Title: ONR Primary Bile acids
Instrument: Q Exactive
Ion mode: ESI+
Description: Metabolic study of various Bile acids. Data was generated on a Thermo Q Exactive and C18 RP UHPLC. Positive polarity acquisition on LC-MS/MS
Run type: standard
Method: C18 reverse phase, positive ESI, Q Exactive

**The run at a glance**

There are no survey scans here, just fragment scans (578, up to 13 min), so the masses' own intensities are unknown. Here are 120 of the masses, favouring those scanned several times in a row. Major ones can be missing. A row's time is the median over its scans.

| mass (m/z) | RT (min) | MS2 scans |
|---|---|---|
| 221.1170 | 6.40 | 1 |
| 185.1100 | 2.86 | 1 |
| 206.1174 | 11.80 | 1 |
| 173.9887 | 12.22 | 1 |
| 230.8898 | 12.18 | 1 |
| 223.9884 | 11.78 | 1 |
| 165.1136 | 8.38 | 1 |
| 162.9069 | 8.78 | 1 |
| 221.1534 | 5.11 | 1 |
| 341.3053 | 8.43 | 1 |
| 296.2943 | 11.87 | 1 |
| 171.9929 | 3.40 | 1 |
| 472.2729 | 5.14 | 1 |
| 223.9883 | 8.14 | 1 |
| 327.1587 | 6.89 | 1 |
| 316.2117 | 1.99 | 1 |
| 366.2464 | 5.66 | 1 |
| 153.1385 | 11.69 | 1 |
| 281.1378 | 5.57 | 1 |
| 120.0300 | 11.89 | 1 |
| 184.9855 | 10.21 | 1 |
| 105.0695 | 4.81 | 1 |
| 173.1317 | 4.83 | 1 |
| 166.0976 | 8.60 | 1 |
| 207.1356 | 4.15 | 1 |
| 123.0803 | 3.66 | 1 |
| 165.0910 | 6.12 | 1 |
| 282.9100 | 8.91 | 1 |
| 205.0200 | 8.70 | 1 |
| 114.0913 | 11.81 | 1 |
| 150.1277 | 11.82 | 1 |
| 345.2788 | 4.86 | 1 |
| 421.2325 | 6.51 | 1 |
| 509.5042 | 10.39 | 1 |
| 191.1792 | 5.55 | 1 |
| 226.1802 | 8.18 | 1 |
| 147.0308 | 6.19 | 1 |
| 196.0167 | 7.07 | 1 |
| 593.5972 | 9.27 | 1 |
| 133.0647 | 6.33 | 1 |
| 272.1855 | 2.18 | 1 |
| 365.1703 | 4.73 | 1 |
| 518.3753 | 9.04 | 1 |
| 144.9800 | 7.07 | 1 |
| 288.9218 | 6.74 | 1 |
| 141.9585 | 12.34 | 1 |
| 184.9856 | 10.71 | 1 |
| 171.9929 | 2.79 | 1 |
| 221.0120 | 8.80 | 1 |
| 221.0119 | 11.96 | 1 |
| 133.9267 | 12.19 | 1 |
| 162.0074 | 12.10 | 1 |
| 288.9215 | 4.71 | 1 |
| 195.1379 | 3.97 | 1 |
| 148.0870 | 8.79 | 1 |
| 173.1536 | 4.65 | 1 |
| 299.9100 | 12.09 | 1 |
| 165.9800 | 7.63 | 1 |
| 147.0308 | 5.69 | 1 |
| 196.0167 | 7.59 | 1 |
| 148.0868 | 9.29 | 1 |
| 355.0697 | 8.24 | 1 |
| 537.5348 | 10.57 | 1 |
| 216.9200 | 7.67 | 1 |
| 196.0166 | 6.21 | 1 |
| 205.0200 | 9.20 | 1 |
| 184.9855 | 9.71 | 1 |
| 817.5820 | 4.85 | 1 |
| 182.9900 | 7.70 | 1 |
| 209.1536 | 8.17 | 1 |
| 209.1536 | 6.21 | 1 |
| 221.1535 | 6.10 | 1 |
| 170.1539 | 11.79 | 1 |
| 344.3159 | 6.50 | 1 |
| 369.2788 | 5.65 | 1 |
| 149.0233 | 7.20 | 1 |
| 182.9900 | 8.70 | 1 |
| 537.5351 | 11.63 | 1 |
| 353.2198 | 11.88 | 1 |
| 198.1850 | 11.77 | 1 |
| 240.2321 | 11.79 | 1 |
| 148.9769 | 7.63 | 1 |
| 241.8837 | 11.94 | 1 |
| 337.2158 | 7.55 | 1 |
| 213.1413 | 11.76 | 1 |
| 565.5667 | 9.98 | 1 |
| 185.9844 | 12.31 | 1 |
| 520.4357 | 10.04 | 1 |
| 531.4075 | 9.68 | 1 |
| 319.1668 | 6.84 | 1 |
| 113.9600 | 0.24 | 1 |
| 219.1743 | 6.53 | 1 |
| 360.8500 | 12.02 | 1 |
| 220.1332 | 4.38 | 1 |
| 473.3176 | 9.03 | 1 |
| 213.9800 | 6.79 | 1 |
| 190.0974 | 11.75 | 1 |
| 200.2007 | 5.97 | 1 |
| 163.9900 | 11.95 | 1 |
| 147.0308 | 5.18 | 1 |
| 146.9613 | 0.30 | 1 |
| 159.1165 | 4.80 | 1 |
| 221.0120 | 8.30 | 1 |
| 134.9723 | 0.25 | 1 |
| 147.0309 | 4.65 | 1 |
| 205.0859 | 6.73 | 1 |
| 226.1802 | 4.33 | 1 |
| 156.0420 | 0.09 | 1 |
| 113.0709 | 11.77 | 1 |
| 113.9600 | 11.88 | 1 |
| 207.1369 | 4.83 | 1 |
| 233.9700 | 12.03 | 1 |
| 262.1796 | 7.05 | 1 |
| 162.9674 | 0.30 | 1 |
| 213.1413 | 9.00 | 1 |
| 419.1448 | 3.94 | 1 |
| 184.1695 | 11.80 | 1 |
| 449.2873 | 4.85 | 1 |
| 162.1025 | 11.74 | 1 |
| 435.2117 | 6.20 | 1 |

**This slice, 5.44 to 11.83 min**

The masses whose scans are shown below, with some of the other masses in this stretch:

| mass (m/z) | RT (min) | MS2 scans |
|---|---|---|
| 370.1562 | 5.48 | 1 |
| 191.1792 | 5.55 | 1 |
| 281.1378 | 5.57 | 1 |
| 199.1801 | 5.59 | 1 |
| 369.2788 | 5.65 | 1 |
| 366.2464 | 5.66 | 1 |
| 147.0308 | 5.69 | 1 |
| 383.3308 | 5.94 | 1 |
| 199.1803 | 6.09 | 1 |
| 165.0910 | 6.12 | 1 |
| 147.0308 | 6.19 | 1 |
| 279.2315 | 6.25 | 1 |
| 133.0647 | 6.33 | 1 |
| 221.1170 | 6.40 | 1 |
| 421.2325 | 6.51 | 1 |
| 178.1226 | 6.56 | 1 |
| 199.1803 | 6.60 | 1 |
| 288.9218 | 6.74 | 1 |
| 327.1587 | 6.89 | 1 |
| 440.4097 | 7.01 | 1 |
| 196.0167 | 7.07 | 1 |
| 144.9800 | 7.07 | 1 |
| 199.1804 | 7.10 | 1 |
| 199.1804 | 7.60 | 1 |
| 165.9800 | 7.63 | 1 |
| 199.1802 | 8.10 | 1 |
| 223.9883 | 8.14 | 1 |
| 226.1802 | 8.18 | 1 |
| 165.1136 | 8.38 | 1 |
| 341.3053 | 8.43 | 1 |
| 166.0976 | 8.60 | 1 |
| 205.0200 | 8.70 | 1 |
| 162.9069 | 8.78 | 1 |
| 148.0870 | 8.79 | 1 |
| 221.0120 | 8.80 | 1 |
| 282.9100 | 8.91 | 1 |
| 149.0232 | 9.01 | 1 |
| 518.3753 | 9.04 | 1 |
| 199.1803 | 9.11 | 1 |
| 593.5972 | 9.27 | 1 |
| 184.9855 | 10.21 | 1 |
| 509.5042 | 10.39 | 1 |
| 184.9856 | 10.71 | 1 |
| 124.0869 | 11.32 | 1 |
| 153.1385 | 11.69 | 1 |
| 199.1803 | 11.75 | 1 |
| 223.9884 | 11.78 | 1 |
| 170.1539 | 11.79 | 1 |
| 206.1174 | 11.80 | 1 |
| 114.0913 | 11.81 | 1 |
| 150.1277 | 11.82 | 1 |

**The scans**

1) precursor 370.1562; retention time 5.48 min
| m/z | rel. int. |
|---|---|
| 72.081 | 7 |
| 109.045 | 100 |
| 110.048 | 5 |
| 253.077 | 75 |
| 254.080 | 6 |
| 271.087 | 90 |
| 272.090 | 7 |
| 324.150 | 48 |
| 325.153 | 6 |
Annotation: Tentatively CC(C)C(NC(=O)c1nn(Cc2ccc(F)cc2)c2ccccc12)C(=O)O (C20H20FN3O3, [M+H]+).
Candidates for C20H20FN3O3 [M+H]+, with the chance of each:
- CC(C)C(NC(=O)c1nn(Cc2ccc(F)cc2)c2ccccc12)C(=O)O: 66%
- none of these: 34%
Peak assignments:
- 324.150 C19H19FN3O+ (loss of CH2O2)
- 109.045 C7H6F+
- 72.081 C4H10N+

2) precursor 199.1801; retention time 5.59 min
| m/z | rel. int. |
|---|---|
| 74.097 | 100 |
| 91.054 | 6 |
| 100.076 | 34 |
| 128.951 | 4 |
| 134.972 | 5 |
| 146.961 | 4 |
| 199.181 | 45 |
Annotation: C11H23N2O+; most likely C11H22N2O as [M+H]+. No structure assigned.
Candidates for C11H22N2O [M+H]+, with the chance of each:
- 3-cyclohexyl-1,1-diethylurea, CCN(CC)C(=O)NC1CCCCC1: 20%
- none of these: 80%
Peak assignments:
- 199.181 precursor
- 100.076 C5H10NO+ (loss of C6H13N)
- 91.054 C7H7+
- 74.097 C4H12N+

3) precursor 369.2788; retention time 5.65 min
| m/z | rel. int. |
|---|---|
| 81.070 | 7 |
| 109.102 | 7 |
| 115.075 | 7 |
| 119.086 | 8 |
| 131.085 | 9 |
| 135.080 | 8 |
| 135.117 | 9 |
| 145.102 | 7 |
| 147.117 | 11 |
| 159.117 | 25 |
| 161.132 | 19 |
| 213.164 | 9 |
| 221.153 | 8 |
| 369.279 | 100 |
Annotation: Tentatively COC(=O)CCC(C)C1CCC2C3CC(=O)C4CC(O)CCC4(C)C3CCC12C or a related isomer (C25H40O4, [M+H-2H2O]+).
Candidates for C25H40O4 [M+H-2H2O]+, with the chance of each:
- COC(=O)CCC(C)C1CCC2C3CC(=O)C4CC(O)CCC4(C)C3CCC12C: 9%
- 7b-Hydroxy-3-oxo-5b-cholan-24-oate, COC(=O)CCC(C)C1CCC2C3C(O)CC4CC(=O)CCC4(C)C3CCC12C: 8%
- C=C1C(O)C2C(CCC3(C)C(C(C)CCC(=O)O)CCC23)C2(C)CCC(O)CC12: 3%
- COC(=O)CCC(C)C1CCC2C3CC=C4C(O)C(O)CCC4(C)C3CCC12C: 3%
- none of these: 77%
Peak assignments:
- 369.279 precursor
- 221.153 C14H21O2+
- 213.164 C16H21+
- 161.132 C12H17+
- 159.117 C12H15+
- 147.117 C11H15+
- 145.102 C11H13+
- 135.117 C10H15+
- 135.080 C9H11O+
- 131.085 C10H11+
- 119.086 C9H11+
- 115.075 C6H11O2+
- 109.102 C8H13+
- 81.070 C6H9+

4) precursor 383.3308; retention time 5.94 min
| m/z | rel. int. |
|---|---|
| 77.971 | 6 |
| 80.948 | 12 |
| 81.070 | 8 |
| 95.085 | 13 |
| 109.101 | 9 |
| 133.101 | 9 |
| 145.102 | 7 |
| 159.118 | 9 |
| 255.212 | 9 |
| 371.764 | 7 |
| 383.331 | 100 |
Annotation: Composition C27H43O+; not identified further.
Peak assignments:
- 383.331 precursor
- 255.212 C19H27+
- 159.118 C12H15+
- 145.102 C11H13+
- 133.101 C10H13+
- 109.101 C8H13+
- 95.085 C7H11+
- 81.070 C6H9+

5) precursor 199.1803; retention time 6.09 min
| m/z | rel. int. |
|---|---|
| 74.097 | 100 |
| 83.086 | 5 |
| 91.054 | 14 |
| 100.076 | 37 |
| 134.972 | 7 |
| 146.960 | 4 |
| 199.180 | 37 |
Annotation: C11H23N2O+; most likely C11H22N2O as [M+H]+. No structure assigned.
Candidates for C11H22N2O [M+H]+, with the chance of each:
- 3-cyclohexyl-1,1-diethylurea, CCN(CC)C(=O)NC1CCCCC1: 20%
- none of these: 80%
Peak assignments:
- 199.180 precursor
- 100.076 C5H10NO+ (loss of C6H13N)
- 91.054 C7H7+
- 83.086 C6H11+
- 74.097 C4H12N+

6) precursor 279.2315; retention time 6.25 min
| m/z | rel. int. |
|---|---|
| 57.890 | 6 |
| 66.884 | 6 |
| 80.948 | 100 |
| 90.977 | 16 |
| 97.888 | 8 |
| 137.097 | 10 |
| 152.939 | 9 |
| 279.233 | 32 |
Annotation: Tentative composition C18H31O2+. This ion alone may not settle the call. Much of the strong signal is not assigned to this ion.

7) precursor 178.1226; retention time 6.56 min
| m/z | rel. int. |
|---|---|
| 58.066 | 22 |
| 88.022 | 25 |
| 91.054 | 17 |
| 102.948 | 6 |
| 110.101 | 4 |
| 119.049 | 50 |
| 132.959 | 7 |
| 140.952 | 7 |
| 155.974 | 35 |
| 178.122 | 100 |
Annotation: Composition C11H16NO+; not identified further.
Candidates for C11H16NO [M]+, with the chance of each:
- trimethyl(phenacyl)azanium, C[N+](C)(C)CC(=O)c1ccccc1: 23%
- (3-formylphenyl)methyl-trimethylazanium, C[N+](C)(C)Cc1cccc(C=O)c1: 18%
- (2-formylphenyl)methyl-trimethylazanium, C[N+](C)(C)Cc1ccccc1C=O: 17%
- (4-formylphenyl)methyl-trimethylazanium, C[N+](C)(C)Cc1ccc(C=O)cc1: 4%
- none of these: 38%
Peak assignments:
- 178.122 precursor
- 119.049 C8H7O+ (loss of C3H9N)
- 91.054 C7H7+ (loss of C4H9NO)
- 58.066 C3H8N+

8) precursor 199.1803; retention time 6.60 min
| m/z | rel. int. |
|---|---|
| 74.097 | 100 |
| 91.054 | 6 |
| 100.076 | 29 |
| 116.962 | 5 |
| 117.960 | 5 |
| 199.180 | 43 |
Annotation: C11H23N2O+; most likely C11H22N2O as [M+H]+. No structure assigned. Class: Organic carbonic acids and derivatives.
Candidates for C11H22N2O [M+H]+, with the chance of each:
- 3-cyclohexyl-1,1-diethylurea, CCN(CC)C(=O)NC1CCCCC1: 20%
- none of these: 80%
Peak assignments:
- 199.180 precursor
- 100.076 C5H10NO+ (loss of C6H13N)
- 91.054 C7H7+
- 74.097 C4H12N+

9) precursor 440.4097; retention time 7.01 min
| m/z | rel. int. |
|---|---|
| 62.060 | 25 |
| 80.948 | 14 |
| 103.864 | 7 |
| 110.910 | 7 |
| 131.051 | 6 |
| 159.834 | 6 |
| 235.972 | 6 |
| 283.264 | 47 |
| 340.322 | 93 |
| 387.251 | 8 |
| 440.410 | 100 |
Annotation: Tentative composition C27H54NO3+.
Candidates for C27H53NO3 [M+H]+, with the chance of each:
- CCCCCCCCCCCCCCCC(=O)OCCN1C(C)(C)CC(O)CC1(C)C (in silico): 15%
- none of these: 85%
Peak assignments:
- 440.410 precursor
- 340.322 C21H42NO2+
- 283.264 C18H35O2+
- 62.060 C2H8NO+

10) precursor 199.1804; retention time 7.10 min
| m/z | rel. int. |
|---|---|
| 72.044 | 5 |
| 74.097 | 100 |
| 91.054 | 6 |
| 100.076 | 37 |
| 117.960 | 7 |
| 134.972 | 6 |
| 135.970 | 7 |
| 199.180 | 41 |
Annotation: C11H23N2O+; most likely C11H22N2O as [M+H]+. No structure assigned. Class: Organic carbonic acids and derivatives.
Candidates for C11H22N2O [M+H]+, with the chance of each:
- 3-cyclohexyl-1,1-diethylurea, CCN(CC)C(=O)NC1CCCCC1: 27%
- none of these: 73%
Peak assignments:
- 199.180 precursor
- 100.076 C5H10NO+ (loss of C6H13N)
- 91.054 C7H7+
- 74.097 C4H12N+
- 72.044 C3H6NO+

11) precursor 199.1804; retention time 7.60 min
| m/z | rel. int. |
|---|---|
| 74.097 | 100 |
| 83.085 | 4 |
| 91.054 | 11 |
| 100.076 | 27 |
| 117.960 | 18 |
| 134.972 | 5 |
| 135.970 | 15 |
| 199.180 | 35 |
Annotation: C11H23N2O+; most likely C11H22N2O as [M+H]+. No structure assigned.
Candidates for C11H22N2O [M+H]+, with the chance of each:
- 3-cyclohexyl-1,1-diethylurea, CCN(CC)C(=O)NC1CCCCC1: 38%
- none of these: 62%
Peak assignments:
- 199.180 precursor
- 100.076 C5H10NO+ (loss of C6H13N)
- 91.054 C7H7+
- 83.085 C6H11+
- 74.097 C4H12N+

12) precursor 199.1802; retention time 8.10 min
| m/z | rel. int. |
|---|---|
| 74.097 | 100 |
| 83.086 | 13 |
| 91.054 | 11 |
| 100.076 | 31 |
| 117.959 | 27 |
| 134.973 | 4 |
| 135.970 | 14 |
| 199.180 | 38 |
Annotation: C11H23N2O+; most likely C11H22N2O as [M+H]+. No structure assigned.
Candidates for C11H22N2O [M+H]+, with the chance of each:
- 3-cyclohexyl-1,1-diethylurea, CCN(CC)C(=O)NC1CCCCC1: 38%
- none of these: 62%
Peak assignments:
- 199.180 precursor
- 100.076 C5H10NO+ (loss of C6H13N)
- 91.054 C7H7+
- 83.086 C6H11+
- 74.097 C4H12N+

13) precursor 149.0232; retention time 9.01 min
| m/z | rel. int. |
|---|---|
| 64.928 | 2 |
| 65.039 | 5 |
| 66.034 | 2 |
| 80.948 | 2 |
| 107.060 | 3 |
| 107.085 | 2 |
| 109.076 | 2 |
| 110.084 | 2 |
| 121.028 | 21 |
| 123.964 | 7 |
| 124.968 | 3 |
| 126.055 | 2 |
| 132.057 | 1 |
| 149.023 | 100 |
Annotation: Composition C8H5O3+; not identified further.
Peak assignments:
- 149.023 precursor
- 121.028 C7H5O2+ (loss of CO)
- 65.039 C5H5+ (loss of C3O3)

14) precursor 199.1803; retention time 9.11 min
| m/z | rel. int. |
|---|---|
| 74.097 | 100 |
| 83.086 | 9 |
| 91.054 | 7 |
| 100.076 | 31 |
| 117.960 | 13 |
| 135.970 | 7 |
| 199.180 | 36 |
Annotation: C11H23N2O+; most likely C11H22N2O as [M+H]+. No structure assigned.
Candidates for C11H22N2O [M+H]+, with the chance of each:
- 3-cyclohexyl-1,1-diethylurea, CCN(CC)C(=O)NC1CCCCC1: 27%
- none of these: 73%
Peak assignments:
- 199.180 precursor
- 100.076 C5H10NO+ (loss of C6H13N)
- 91.054 C7H7+
- 83.086 C6H11+
- 74.097 C4H12N+

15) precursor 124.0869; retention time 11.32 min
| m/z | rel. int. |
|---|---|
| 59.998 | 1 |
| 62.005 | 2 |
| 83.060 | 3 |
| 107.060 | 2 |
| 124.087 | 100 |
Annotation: Composition C6H10N3+; not identified further.
Peak assignments:
- 124.087 precursor
- 107.060 C6H7N2+ (loss of NH3)
- 83.060 C4H7N2+ (loss of C2H3N)

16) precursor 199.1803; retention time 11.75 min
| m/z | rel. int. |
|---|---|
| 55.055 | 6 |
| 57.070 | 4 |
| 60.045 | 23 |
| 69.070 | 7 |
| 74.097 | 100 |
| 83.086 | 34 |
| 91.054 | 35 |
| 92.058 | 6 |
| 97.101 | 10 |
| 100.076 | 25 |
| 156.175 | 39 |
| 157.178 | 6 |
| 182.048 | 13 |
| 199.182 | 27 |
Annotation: C11H23N2O+; most likely C11H22N2O as [M+H]+. No structure assigned.
Peak assignments:
- 199.182 precursor
- 156.175 C10H22N+ (loss of HNCO)
- 100.076 C5H10NO+ (loss of C6H13N)
- 97.101 C7H13+
- 91.054 C7H7+
- 83.086 C6H11+
- 74.097 C4H12N+
- 69.070 C5H9+
- 60.045 C2H6NO+
- 57.070 C4H9+
- 55.055 C4H7+

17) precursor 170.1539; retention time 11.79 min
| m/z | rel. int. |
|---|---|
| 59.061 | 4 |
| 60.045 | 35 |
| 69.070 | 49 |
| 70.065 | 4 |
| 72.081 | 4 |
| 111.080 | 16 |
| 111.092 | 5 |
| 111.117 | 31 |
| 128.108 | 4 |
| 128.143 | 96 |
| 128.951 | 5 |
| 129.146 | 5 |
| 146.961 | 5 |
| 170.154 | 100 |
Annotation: Composition C10H20NO+; not identified further.
Peak assignments:
- 170.154 precursor
- 128.143 C8H18N+ (loss of C2H2O)
- 128.108 C7H14NO+ (loss of C3H6)
- 111.117 C8H15+ (loss of C2H5NO)
- 111.080 C7H11O+ (loss of C3H9N)
- 72.081 C4H10N+ (loss of C6H10O)
- 70.065 C4H8N+
- 69.070 C5H9+
- 60.045 C2H6NO+

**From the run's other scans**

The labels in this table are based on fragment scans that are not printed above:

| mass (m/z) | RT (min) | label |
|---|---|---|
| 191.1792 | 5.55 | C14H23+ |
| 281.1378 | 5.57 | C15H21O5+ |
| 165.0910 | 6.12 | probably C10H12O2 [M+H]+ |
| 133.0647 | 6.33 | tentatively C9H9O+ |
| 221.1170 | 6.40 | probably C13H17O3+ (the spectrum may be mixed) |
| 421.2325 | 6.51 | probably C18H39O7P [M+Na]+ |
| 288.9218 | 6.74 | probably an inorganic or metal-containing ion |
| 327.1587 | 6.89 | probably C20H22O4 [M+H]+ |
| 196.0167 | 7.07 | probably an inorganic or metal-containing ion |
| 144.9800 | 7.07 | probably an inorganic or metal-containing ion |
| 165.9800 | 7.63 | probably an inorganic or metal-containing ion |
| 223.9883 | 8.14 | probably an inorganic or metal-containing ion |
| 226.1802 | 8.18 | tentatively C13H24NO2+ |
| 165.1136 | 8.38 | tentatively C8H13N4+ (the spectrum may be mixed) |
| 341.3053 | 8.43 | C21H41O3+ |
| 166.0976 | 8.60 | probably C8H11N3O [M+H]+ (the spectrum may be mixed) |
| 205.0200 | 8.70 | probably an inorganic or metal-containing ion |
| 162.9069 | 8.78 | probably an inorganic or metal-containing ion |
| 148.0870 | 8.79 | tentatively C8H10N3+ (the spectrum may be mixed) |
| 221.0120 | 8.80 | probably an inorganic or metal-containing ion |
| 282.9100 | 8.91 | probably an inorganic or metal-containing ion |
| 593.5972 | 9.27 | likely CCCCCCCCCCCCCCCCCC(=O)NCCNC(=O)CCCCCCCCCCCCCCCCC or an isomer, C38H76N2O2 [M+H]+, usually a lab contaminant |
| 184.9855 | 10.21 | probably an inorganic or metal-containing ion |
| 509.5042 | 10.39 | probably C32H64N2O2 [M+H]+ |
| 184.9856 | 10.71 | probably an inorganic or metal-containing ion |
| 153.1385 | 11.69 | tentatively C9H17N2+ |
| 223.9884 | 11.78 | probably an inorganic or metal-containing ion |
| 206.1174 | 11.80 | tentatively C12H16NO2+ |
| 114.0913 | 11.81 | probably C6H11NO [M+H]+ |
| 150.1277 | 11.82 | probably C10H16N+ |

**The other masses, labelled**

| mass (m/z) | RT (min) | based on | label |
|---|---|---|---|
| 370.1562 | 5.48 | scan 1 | tentatively CC(C)C(NC(=O)c1nn(Cc2ccc(F)cc2)c2ccccc12)C(=O)O, C20H20FN3O3 [M+H]+ |
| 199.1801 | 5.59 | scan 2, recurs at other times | probably C11H22N2O [M+H]+ (perhaps background, or a peak's tail) |
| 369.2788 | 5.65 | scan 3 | tentatively COC(=O)CCC(C)C1CCC2C3CC(=O)C4CC(O)CCC4(C)C3CCC12C or an isomer, C25H40O4 [M+H-2H2O]+ |
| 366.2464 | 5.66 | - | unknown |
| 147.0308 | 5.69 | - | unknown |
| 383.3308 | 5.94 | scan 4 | C27H43O+ |
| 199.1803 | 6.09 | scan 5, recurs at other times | probably C11H22N2O [M+H]+ (perhaps background, or a peak's tail) |
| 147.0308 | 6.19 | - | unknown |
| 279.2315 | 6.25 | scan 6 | tentatively C18H31O2+ (the spectrum may be mixed) |
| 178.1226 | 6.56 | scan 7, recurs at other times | C11H16NO+ (perhaps background, or a peak's tail) |
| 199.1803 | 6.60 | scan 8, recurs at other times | probably C11H22N2O [M+H]+ (perhaps background, or a peak's tail) |
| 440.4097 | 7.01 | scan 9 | tentatively C27H54NO3+ |
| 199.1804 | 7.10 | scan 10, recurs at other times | probably C11H22N2O [M+H]+ (perhaps background, or a peak's tail) |
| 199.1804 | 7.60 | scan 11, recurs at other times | probably C11H22N2O [M+H]+ (perhaps background, or a peak's tail) |
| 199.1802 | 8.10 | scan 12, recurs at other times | probably C11H22N2O [M+H]+ (perhaps background, or a peak's tail) |
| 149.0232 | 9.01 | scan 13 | C8H5O3+ |
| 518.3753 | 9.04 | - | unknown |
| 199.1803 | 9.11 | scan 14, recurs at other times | probably C11H22N2O [M+H]+ (perhaps background, or a peak's tail) |
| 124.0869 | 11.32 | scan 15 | C6H10N3+ |
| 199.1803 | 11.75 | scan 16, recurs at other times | probably C11H22N2O [M+H]+ (perhaps background, or a peak's tail) |
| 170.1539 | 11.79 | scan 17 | C10H20NO+ |